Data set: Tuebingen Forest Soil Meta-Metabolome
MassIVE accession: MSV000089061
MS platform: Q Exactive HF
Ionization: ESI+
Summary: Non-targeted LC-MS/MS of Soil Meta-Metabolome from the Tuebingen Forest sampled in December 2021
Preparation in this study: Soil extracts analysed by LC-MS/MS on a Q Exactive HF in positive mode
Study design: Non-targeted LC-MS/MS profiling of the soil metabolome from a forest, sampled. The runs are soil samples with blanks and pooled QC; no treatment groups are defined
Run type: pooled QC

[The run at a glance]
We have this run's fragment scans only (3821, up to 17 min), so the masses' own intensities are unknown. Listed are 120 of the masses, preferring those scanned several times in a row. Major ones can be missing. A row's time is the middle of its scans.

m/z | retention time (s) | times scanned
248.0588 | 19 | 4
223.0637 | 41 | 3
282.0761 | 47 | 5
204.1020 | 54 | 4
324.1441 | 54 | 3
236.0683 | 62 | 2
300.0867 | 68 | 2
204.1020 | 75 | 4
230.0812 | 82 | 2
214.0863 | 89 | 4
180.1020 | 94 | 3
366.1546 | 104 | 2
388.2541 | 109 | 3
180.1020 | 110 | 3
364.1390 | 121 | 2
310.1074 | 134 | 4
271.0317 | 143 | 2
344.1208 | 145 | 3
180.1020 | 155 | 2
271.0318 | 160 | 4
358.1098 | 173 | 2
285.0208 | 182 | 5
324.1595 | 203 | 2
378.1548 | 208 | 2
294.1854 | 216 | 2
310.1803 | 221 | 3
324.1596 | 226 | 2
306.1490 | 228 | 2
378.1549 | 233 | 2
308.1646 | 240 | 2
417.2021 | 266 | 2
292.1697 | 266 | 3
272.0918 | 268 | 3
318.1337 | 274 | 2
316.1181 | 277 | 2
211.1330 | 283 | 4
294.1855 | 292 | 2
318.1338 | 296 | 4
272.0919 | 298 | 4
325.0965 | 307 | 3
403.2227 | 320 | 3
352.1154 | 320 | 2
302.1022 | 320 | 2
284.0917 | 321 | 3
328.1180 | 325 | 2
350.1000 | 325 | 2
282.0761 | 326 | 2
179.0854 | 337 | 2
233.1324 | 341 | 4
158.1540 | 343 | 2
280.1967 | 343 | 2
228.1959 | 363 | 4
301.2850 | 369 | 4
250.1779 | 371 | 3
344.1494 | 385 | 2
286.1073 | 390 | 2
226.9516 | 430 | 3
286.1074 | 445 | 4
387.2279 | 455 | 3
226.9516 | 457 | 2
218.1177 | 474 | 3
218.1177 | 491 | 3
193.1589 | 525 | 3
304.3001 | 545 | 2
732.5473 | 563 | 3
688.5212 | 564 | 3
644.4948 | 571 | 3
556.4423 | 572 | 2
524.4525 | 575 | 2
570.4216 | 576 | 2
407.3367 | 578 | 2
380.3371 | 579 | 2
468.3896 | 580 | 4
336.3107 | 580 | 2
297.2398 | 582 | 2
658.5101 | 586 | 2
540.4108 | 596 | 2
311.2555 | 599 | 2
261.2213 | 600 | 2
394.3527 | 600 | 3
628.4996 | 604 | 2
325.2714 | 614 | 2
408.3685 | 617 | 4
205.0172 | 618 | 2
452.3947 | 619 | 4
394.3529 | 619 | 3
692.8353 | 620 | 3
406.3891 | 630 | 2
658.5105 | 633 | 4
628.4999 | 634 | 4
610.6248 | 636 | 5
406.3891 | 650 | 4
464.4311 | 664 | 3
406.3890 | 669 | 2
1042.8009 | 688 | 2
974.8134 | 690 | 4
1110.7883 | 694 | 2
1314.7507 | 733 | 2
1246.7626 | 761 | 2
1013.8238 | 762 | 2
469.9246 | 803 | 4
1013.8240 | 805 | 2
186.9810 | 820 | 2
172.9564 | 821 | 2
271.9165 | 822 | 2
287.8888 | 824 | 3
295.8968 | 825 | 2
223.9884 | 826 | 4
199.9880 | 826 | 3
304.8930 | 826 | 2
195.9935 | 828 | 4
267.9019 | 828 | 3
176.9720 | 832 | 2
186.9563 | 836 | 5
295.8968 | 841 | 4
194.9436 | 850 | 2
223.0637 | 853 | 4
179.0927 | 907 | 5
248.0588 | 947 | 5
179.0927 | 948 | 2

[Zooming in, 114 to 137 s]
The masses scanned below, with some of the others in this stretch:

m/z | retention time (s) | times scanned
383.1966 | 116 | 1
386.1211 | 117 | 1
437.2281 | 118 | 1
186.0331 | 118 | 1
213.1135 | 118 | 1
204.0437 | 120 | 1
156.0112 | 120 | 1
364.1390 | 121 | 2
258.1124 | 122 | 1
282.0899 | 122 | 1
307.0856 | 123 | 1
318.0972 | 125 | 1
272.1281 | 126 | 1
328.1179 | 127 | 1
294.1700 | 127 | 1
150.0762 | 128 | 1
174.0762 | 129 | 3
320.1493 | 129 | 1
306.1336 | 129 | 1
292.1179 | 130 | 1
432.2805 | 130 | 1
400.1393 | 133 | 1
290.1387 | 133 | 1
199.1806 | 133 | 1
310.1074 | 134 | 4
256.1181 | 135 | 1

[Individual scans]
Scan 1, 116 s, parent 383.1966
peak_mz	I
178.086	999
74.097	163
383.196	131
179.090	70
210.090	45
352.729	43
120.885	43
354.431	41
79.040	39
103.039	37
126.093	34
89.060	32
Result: Likely formula C22H26N2O4 ([M+H]+, ion C22H27N2O4+). (p = 0.86)

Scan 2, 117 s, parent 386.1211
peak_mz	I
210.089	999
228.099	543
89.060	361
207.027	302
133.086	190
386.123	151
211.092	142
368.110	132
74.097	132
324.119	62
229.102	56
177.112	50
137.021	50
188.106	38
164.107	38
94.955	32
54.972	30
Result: Neutral losses: C6H8O6 to 210.089. Tentative composition C18H21NNaO7+. (p = 0.71)

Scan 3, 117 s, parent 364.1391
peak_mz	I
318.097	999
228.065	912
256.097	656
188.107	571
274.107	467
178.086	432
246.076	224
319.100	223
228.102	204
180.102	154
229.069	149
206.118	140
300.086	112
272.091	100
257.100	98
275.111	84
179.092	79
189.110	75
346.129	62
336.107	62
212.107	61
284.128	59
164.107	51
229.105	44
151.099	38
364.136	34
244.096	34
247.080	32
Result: The ion is C18H22NO7+. (p = 0.99)

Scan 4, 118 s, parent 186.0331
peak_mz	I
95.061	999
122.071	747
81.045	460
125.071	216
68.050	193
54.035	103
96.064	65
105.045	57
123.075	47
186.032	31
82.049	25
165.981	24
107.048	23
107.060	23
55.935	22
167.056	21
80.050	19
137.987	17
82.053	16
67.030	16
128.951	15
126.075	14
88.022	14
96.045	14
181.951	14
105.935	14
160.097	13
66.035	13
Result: The ion is C6H8N3O2S+. (p = 1.00)

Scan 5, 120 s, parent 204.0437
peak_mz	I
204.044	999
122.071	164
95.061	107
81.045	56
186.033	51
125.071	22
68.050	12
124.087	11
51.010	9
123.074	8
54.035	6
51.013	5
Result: The ion is C6H10N3O3S+. (p = 0.99)

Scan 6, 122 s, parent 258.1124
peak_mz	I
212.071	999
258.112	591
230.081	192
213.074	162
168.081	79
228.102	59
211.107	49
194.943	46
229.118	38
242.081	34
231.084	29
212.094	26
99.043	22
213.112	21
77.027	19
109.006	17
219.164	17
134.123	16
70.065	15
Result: Likely formula C15H15NO3 ([M+H]+, ion C15H16NO3+). (p = 0.96).
Structure candidates for C15H15NO3 [M+H]+, most likely first: ethyl 6-methyl-4-oxo-2-phenyl-1H-pyridine-3-carboxylate, CCOC(=O)c1c(-c2ccccc2)[nH]c(C)cc1=O (8%); CCOC(=O)c1c[nH]c(Cc2ccccc2)cc1=O (in silico) (3%); none of these (89%)

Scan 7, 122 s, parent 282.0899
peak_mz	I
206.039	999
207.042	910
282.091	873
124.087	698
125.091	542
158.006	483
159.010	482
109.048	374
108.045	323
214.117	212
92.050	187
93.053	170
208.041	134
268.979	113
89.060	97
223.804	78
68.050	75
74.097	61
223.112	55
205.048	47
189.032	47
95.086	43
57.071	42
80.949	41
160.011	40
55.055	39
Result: Small ions: 124.087 C6H10N3+, 108.045 C6H6NO+, 92.050 C6H6N+, 89.060 C4H9O2+. No confident formula. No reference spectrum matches.

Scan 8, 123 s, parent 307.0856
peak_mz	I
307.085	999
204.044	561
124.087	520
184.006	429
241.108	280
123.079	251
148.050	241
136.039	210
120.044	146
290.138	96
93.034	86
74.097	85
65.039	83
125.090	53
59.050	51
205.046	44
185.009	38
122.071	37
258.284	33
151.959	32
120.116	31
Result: [M+H]+ of C13H14N4O3S, probably Cc1cc(C)nc(NS(=O)(=O)c2ccc(NC=O)cc2)n1. (p = 0.72). Class: Benzene and substituted derivatives.
Structure candidates for C13H14N4O3S [M+H]+, most likely first: Cc1cc(C)nc(NS(=O)(=O)c2ccc(NC=O)cc2)n1 (72%); none of these (28%)

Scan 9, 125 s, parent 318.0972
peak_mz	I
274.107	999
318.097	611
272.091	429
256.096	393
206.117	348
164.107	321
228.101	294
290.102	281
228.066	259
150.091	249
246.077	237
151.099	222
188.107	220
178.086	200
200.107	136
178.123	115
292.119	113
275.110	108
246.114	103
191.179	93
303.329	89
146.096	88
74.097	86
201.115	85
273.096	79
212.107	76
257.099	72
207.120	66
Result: Neutral losses: CO to 290.102, CO2 to 274.107. The ion is C16H16NO6+.

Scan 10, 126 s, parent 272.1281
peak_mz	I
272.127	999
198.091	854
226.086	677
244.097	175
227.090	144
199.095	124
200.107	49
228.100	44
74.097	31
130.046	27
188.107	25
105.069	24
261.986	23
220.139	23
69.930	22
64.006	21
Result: The ion is C16H18NO3+. (p = 1.00)

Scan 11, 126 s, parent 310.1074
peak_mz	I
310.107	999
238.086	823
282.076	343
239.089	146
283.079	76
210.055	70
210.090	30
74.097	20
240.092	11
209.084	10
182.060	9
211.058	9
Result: Tentative composition C18H16NO4+. (p = 0.58)

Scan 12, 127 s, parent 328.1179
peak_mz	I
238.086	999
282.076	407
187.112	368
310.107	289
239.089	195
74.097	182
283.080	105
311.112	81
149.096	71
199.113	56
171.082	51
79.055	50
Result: Likely formula C18H17NO5 ([M+H]+, ion C18H18NO5+). (p = 0.91)

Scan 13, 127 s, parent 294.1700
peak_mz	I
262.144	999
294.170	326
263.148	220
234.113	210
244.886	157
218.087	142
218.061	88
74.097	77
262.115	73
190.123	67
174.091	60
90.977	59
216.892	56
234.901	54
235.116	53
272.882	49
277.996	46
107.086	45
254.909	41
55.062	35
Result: The ion is C16H24NO4+. (p = 0.93)

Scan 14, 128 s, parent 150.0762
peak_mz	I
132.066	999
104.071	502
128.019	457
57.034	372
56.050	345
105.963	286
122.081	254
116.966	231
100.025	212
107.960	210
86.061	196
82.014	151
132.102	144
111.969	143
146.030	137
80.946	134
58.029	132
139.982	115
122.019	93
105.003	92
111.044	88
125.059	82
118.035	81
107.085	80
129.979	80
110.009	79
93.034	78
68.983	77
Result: Likely formula C5H11NO4 ([M+H]+, ion C5H12NO4+). (p = 0.94)

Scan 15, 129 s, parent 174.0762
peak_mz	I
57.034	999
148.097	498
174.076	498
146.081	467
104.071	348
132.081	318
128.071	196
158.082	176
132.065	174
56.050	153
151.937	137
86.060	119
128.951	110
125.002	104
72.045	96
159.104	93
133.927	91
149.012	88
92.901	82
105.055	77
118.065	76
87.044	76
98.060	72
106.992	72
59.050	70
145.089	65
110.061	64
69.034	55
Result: The ion is C7H12NO4+. (p = 0.98)

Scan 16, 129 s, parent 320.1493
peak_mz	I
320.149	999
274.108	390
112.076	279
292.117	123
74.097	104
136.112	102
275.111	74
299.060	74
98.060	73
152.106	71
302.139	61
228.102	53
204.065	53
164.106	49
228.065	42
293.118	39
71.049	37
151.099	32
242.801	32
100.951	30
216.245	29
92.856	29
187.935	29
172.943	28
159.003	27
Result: Neutral losses: H2O to 302.139, C2H6O to 274.108. Likely formula C17H21NO5 ([M+H]+, ion C17H22NO5+). (p = 0.88)

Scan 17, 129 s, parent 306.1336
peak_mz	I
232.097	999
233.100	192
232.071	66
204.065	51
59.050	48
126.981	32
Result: Tentative composition C16H20NO5+. (p = 0.75)

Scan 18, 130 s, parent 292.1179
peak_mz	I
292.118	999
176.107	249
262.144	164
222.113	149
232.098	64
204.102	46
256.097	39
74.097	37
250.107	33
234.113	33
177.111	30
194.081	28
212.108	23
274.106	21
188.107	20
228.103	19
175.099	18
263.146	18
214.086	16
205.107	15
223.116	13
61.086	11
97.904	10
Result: The ion is C15H18NO5+. (p = 0.98)

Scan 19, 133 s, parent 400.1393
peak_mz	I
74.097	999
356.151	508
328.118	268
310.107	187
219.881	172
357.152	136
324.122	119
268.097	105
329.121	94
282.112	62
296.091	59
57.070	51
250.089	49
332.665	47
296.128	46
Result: Neutral losses: CO2 to 356.151, C5H8O4 to 268.097. Small ions: 57.070 C4H9+. No confident formula. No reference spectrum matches.

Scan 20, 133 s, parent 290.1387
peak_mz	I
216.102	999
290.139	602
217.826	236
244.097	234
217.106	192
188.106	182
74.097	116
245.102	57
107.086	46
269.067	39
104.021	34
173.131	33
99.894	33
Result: Likely formula C16H19NO4 ([M+H]+, ion C16H20NO4+). (p = 0.92)

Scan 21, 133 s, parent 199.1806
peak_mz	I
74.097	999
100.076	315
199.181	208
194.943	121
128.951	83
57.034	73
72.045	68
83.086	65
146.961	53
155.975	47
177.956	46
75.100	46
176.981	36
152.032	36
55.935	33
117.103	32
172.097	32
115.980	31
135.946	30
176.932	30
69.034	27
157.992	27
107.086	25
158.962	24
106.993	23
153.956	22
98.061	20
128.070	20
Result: Likely formula C11H22N2O ([M+H]+, ion C11H23N2O+). (p = 0.96). Class: Organic carbonic acids and derivatives.
Structure candidates for C11H22N2O [M+H]+, most likely first: 3-cyclohexyl-1,1-diethylurea, CCN(CC)C(=O)NC1CCCCC1 (45%); none of these (55%)

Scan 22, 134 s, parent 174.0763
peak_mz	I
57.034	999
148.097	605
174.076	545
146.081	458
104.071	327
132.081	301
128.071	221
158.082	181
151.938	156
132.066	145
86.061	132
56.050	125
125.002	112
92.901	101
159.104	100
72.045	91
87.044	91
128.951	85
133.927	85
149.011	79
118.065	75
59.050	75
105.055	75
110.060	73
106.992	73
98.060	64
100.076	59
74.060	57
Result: The ion is C7H12NO4+. (p = 0.98)

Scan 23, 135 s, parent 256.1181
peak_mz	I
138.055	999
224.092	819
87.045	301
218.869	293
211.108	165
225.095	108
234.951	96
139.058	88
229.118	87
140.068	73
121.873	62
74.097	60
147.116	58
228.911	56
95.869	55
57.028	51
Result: Neutral losses: CH4O to 224.092. Small ions: 138.055 C7H8NO2+, 87.045 C4H7O2+. Ranked ion formulas (unconfirmed): C12H18NO5+, score 0.55. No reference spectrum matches.

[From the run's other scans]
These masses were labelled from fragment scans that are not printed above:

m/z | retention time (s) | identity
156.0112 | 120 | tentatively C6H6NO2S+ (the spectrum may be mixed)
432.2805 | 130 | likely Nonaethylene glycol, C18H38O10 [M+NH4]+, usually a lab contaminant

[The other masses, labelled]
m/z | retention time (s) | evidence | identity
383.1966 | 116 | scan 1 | probably C22H26N2O4 [M+H]+
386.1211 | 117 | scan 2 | tentatively C18H21NNaO7+
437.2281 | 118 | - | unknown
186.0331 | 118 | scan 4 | C6H8N3O2S+
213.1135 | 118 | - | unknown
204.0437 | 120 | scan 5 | C6H10N3O3S+
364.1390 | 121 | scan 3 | C18H22NO7+
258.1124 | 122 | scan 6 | probably C15H15NO3 [M+H]+
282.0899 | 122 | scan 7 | unknown
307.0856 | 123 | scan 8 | likely Cc1cc(C)nc(NS(=O)(=O)c2ccc(NC=O)cc2)n1, C13H14N4O3S [M+H]+
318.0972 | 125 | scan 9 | probably C16H16NO6+
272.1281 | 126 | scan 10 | C16H18NO3+
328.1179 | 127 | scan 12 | probably C18H17NO5 [M+H]+
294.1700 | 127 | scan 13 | C16H24NO4+
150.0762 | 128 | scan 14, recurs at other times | probably C5H11NO4 [M+H]+ (perhaps background, or a peak's tail)
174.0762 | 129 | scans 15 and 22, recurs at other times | C7H12NO4+ (perhaps background, or a peak's tail)
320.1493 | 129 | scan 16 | probably C17H21NO5 [M+H]+
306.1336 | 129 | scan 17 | tentatively C16H20NO5+
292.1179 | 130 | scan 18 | C15H18NO5+
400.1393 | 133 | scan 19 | unknown
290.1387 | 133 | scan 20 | probably C16H19NO4 [M+H]+
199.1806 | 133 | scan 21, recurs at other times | probably C11H22N2O [M+H]+ (perhaps background, or a peak's tail)
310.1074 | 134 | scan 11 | tentatively C18H16NO4+
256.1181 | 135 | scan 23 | unknown